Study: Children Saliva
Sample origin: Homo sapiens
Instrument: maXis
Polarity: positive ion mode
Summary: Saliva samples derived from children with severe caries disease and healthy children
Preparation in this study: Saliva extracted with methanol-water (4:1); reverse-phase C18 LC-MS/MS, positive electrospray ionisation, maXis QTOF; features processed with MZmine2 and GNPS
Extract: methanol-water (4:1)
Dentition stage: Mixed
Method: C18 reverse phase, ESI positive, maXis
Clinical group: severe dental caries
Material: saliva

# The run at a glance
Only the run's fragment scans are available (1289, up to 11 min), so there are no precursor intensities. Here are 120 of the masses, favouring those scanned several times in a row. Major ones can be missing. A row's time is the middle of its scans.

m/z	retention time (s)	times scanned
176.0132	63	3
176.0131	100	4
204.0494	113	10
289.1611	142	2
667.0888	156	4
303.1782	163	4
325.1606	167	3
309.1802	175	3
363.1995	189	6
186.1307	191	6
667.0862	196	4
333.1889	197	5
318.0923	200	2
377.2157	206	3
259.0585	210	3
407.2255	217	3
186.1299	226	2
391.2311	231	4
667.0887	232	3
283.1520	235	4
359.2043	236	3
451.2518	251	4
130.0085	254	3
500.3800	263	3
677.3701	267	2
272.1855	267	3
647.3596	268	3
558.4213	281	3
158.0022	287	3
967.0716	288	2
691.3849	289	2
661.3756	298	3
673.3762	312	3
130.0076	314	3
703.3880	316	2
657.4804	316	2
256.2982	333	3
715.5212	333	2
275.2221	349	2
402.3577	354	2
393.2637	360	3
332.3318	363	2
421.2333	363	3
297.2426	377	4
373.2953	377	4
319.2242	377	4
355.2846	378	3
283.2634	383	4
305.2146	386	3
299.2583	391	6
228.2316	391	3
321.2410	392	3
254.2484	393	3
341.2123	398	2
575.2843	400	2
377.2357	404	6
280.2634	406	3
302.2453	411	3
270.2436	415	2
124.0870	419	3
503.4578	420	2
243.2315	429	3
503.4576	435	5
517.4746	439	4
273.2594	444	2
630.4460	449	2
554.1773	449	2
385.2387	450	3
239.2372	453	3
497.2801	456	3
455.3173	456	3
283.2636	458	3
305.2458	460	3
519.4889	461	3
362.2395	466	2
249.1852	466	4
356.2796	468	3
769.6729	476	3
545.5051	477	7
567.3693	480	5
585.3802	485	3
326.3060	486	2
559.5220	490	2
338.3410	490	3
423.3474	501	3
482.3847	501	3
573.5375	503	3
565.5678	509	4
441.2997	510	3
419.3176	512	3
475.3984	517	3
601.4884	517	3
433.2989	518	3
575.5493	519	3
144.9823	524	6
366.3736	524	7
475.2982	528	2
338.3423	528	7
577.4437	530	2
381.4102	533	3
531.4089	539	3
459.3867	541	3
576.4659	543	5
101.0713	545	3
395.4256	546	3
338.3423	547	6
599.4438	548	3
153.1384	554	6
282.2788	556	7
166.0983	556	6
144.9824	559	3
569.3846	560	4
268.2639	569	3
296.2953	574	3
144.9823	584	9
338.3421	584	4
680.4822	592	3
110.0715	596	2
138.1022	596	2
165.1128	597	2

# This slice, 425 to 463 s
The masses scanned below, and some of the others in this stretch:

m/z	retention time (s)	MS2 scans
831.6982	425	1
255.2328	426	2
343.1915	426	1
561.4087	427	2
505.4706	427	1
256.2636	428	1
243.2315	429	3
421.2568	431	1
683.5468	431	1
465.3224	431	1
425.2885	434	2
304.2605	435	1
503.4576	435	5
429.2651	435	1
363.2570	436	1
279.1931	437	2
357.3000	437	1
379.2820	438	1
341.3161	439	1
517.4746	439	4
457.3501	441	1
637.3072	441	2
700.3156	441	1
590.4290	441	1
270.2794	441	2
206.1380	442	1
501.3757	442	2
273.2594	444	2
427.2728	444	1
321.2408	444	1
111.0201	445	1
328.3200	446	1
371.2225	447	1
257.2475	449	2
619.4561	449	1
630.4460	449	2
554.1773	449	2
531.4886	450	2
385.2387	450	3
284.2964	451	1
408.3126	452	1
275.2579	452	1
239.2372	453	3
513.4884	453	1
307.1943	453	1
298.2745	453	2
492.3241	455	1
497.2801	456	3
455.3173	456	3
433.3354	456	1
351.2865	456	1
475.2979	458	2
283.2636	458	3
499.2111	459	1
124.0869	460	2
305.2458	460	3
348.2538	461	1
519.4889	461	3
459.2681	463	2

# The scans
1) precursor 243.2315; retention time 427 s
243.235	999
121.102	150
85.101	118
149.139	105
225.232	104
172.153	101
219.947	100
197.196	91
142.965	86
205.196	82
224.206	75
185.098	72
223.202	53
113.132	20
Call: By mass alone: 113.132 C8H17+, 85.101 C6H13+.

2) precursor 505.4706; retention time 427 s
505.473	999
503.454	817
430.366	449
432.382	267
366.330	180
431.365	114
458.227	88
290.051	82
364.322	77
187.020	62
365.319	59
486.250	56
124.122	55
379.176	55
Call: Candidate ion formulas, none certain: C32H61N2O2+, score 0.10.

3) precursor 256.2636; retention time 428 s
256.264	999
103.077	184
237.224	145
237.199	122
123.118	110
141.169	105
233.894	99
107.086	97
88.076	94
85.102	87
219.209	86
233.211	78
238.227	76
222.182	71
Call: Ion formula probably C16H34NO+.

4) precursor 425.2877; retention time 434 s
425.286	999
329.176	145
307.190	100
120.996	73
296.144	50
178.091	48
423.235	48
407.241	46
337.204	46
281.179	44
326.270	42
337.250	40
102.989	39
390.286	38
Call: Ion formula probably C22H42NaO6+. Another ion of the same compound would help confirm this.

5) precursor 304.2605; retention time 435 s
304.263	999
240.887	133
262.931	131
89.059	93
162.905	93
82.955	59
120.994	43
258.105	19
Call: Ion formula C18H35NNaO+; adduct and structure open. Another ion of the same compound would help confirm this.

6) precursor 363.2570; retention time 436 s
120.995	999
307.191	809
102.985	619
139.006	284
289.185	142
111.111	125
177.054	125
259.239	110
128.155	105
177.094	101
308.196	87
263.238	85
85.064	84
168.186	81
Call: Ion C19H39O4S+, likely [M+H]+ of C19H38O4S; structure open. This scan alone may not settle the call.
Fragment ions:
  m/z 263.238 C18H31O+
  m/z 177.094 C8H17O2S+
  m/z 139.006 C3H7O4S+
  m/z 120.995 C3H5O3S+
  m/z 102.985 C3H3O2S+
  m/z 85.064 C5H9O+

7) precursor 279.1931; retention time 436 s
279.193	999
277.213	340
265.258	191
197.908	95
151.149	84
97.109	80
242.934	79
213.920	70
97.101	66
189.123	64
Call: By mass alone: 151.149 C11H19+, 97.101 C7H13+.

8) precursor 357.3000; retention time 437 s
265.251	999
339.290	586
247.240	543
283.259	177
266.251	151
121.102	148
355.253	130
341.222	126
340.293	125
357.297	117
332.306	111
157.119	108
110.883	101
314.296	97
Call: Ion C21H41O4+, likely [M+H]+ of C21H40O4; structure open.
Fragment ions:
  m/z 357.297 precursor
  m/z 339.290 C21H39O3+ (loss of H2O)
  m/z 265.251 C18H33O+ (loss of C3H8O3)
  m/z 247.240 C18H31+
  m/z 121.102 C9H13+

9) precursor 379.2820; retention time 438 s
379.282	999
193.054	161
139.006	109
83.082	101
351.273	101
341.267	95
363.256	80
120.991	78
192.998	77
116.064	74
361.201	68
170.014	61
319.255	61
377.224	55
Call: Appears at about the same time as scan 8, and together they fit one molecule, C21H40O4, as [M+H]+ there and [M+Na]+ here. So this ion is probably C21H40NaO4+.

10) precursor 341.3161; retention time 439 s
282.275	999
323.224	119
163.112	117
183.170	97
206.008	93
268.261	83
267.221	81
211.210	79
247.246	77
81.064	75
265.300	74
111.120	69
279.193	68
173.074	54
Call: Ion formula probably C20H41N2O2+. This scan alone may not settle the call. Much of the strong signal is not assigned to this ion.

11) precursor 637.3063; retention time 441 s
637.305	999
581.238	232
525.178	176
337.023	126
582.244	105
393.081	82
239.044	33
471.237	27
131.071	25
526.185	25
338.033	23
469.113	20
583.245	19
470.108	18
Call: Ion formula probably C33H51O8P2+.

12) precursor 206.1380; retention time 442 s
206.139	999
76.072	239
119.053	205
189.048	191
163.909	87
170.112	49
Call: Ion formula C9H20NO4+; adduct and structure open. This scan alone may not settle the call.

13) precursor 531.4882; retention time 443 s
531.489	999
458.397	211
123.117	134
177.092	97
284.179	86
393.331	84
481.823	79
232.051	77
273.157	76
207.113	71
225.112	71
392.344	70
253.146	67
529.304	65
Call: Candidate ion formulas, none certain: C34H63N2O2+, score 0.47. By mass alone: 123.117 C9H15+.

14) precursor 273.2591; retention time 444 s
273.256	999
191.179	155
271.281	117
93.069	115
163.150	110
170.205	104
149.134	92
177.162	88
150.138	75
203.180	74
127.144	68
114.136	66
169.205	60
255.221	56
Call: Ion formula probably C20H33+.

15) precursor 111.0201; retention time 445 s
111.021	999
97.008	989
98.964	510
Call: Ion formula probably C2H8O3P+. This scan alone may not settle the call.

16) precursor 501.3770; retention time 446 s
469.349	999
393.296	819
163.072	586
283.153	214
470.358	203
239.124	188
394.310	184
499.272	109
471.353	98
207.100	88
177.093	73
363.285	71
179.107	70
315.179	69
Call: Ion formula probably C24H49N6O5+.
Fragment ions:
  m/z 470.358 C23H46N6O4+•
  m/z 469.349 C23H45N6O4+ (loss of CH4O)
  m/z 363.285 C18H39N2O5+
  m/z 283.153 C15H23O5+
  m/z 239.124 C9H15N6O2+
  m/z 207.100 C12H15O3+
  m/z 179.107 C11H15O2+
  m/z 163.072 C6H7N6+

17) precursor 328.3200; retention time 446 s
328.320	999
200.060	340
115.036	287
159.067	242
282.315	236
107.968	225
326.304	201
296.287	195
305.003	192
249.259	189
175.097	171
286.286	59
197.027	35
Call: Ion formula C20H42NO2+; adduct and structure open. This scan alone may not settle the call.

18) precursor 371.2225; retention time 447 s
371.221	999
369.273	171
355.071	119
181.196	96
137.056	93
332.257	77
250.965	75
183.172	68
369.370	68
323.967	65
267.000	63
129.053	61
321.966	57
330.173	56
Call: Ion formula probably C23H31O4+. This scan alone may not settle the call.

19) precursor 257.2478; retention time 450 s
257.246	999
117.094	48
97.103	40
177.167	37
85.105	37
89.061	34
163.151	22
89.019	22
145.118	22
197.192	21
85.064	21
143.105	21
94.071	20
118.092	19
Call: Ion formula C16H33O2+; adduct and structure open. Possibly formed in the source.

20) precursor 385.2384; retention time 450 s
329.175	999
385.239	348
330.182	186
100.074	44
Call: Ion formula probably C24H33O4+.
Fragment ions:
  m/z 385.239 precursor
  m/z 330.182 C20H26O4+•
  m/z 329.175 C20H25O4+ (loss of C4H8)

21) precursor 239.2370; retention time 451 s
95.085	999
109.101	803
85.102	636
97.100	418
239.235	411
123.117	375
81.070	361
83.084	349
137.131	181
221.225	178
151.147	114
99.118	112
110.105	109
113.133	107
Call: Ion formula C16H31O+; adduct and structure open. Class: Fatty Acyls. Possibly formed in the source.
Fragment ions:
  m/z 239.235 precursor
  m/z 221.225 C16H29+ (loss of H2O)
  m/z 137.131 C10H17+
  m/z 123.117 C9H15+
  m/z 113.133 C8H17+
  m/z 109.101 C8H13+
  m/z 97.100 C7H13+
  m/z 95.085 C7H11+
  m/z 85.102 C6H13+
  m/z 83.084 C6H11+
  m/z 81.070 C6H9+

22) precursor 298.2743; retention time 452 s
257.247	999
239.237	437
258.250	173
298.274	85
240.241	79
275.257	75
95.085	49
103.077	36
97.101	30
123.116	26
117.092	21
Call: Ion formula C18H36NO2+; adduct and structure open.
Fragment ions:
  m/z 298.274 precursor
  m/z 257.247 C16H33O2+ (loss of C2H3N)
  m/z 239.237 C16H31O+ (loss of C2H5NO)
  m/z 95.085 C7H11+

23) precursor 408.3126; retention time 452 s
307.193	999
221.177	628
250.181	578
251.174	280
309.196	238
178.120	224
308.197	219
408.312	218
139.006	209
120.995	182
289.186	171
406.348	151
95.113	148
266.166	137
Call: Ion formula probably C24H42NO4+. This scan alone may not settle the call.

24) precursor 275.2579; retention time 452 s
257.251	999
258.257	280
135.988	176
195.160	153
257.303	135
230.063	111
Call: Ion formula probably C16H35O3+. This scan alone may not settle the call.

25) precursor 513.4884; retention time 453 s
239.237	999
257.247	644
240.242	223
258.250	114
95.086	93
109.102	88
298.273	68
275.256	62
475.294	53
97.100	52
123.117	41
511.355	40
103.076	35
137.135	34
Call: Ion formula C32H65O4+; adduct and structure open. Class: Fatty Acyls.
Fragment ions:
  m/z 257.247 C16H33O2+
  m/z 239.237 C16H31O+
  m/z 123.117 C9H15+
  m/z 109.102 C8H13+
  m/z 95.086 C7H11+

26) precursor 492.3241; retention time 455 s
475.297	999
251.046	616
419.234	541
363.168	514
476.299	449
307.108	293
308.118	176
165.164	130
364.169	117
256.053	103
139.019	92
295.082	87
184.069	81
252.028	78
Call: Tentatively bis(2,4-ditert-butylphenyl) hydrogen phosphate, CC(C)(C)c1ccc(OP(=O)(O)Oc2ccc(C(C)(C)C)cc2C(C)(C)C)c(C(C)(C)C)c1 (C28H43O4P, [M+NH4]+). Class: Organic phosphoric acids and derivatives.
Possible structures for C28H43O4P [M+NH4]+ (probability):
  bis(2,4-ditert-butylphenyl) hydrogen phosphate, CC(C)(C)c1ccc(OP(=O)(O)Oc2ccc(C(C)(C)C)cc2C(C)(C)C)c(C(C)(C)C)c1 (0.67)
  not listed (0.33)
Fragment ions:
  m/z 475.297 C28H44O4P+ (loss of NH3)
  m/z 419.234 C24H36O4P+ (loss of C4H11N)
  m/z 308.118 C16H21O4P+•
  m/z 307.108 C16H20O4P+
  m/z 251.046 C12H12O4P+
  m/z 165.164 C12H21+

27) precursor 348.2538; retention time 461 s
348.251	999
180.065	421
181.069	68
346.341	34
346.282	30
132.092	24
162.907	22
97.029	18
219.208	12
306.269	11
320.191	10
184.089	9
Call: Ion formula C21H34NO3+; adduct and structure open.
Fragment ions:
  m/z 348.251 precursor
  m/z 180.065 C9H10NO3+
  m/z 97.029 C5H5O2+

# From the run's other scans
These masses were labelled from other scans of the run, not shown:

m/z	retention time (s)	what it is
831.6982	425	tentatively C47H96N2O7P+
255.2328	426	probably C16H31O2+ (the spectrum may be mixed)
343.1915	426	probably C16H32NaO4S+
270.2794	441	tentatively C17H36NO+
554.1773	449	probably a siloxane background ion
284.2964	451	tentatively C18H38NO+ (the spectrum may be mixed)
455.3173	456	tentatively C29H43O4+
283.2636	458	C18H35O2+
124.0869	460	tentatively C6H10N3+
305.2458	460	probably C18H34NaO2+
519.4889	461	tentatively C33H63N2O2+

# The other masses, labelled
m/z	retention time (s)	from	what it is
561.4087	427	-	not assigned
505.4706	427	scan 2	not assigned
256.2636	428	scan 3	tentatively C16H34NO+
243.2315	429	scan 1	not assigned
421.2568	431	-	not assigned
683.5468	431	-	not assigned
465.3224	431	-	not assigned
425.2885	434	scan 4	tentatively C22H42NaO6+
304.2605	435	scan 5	probably C18H35NNaO+
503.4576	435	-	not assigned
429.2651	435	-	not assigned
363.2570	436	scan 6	probably C19H38O4S [M+H]+
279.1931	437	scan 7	not assigned
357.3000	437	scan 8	probably C21H40O4 [M+H]+
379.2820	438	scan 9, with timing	probably [M+Na]+ of the molecule that gives 357.3000 (C21H40O4)
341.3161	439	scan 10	tentatively C20H41N2O2+ (the spectrum may be mixed)
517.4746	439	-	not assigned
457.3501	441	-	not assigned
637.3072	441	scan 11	tentatively C33H51O8P2+
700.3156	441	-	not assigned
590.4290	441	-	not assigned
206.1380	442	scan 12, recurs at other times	probably C9H20NO4+ (perhaps background, or a peak's tail)
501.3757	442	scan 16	tentatively C24H49N6O5+
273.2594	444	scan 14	tentatively C20H33+
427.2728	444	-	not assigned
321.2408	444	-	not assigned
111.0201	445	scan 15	tentatively C2H8O3P+
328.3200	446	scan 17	probably C20H42NO2+
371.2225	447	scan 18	tentatively C23H31O4+
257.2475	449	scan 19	probably C16H33O2+
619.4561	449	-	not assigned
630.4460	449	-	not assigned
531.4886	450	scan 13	not assigned
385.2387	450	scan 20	tentatively C24H33O4+
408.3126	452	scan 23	tentatively C24H42NO4+
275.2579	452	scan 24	tentatively C16H35O3+
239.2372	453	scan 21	C16H31O+
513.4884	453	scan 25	C32H65O4+
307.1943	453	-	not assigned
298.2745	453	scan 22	C18H36NO2+
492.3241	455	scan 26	tentatively bis(2,4-ditert-butylphenyl) hydrogen phosphate, C28H43O4P [M+NH4]+, usually a lab contaminant
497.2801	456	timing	probably [M+Na]+ of the molecule that gives 492.3241 (C28H43O4P), usually a lab contaminant
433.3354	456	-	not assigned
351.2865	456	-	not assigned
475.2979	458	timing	probably [M+H]+ of the molecule that gives 492.3241 (C28H43O4P), usually a lab contaminant
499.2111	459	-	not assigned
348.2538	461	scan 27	C21H34NO3+
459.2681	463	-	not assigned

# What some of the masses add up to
- At 437 s, 2 masses probably come from one molecule, C21H40O4: 357.3000 [M+H]+ and 379.2820 [M+Na]+.
- At 455 s, 3 masses probably come from one molecule, tentatively bis(2,4-ditert-butylphenyl) hydrogen phosphate (C28H43O4P), usually a lab contaminant: 492.3241 [M+NH4]+, 475.2979 [M+H]+ and 497.2801 [M+Na]+.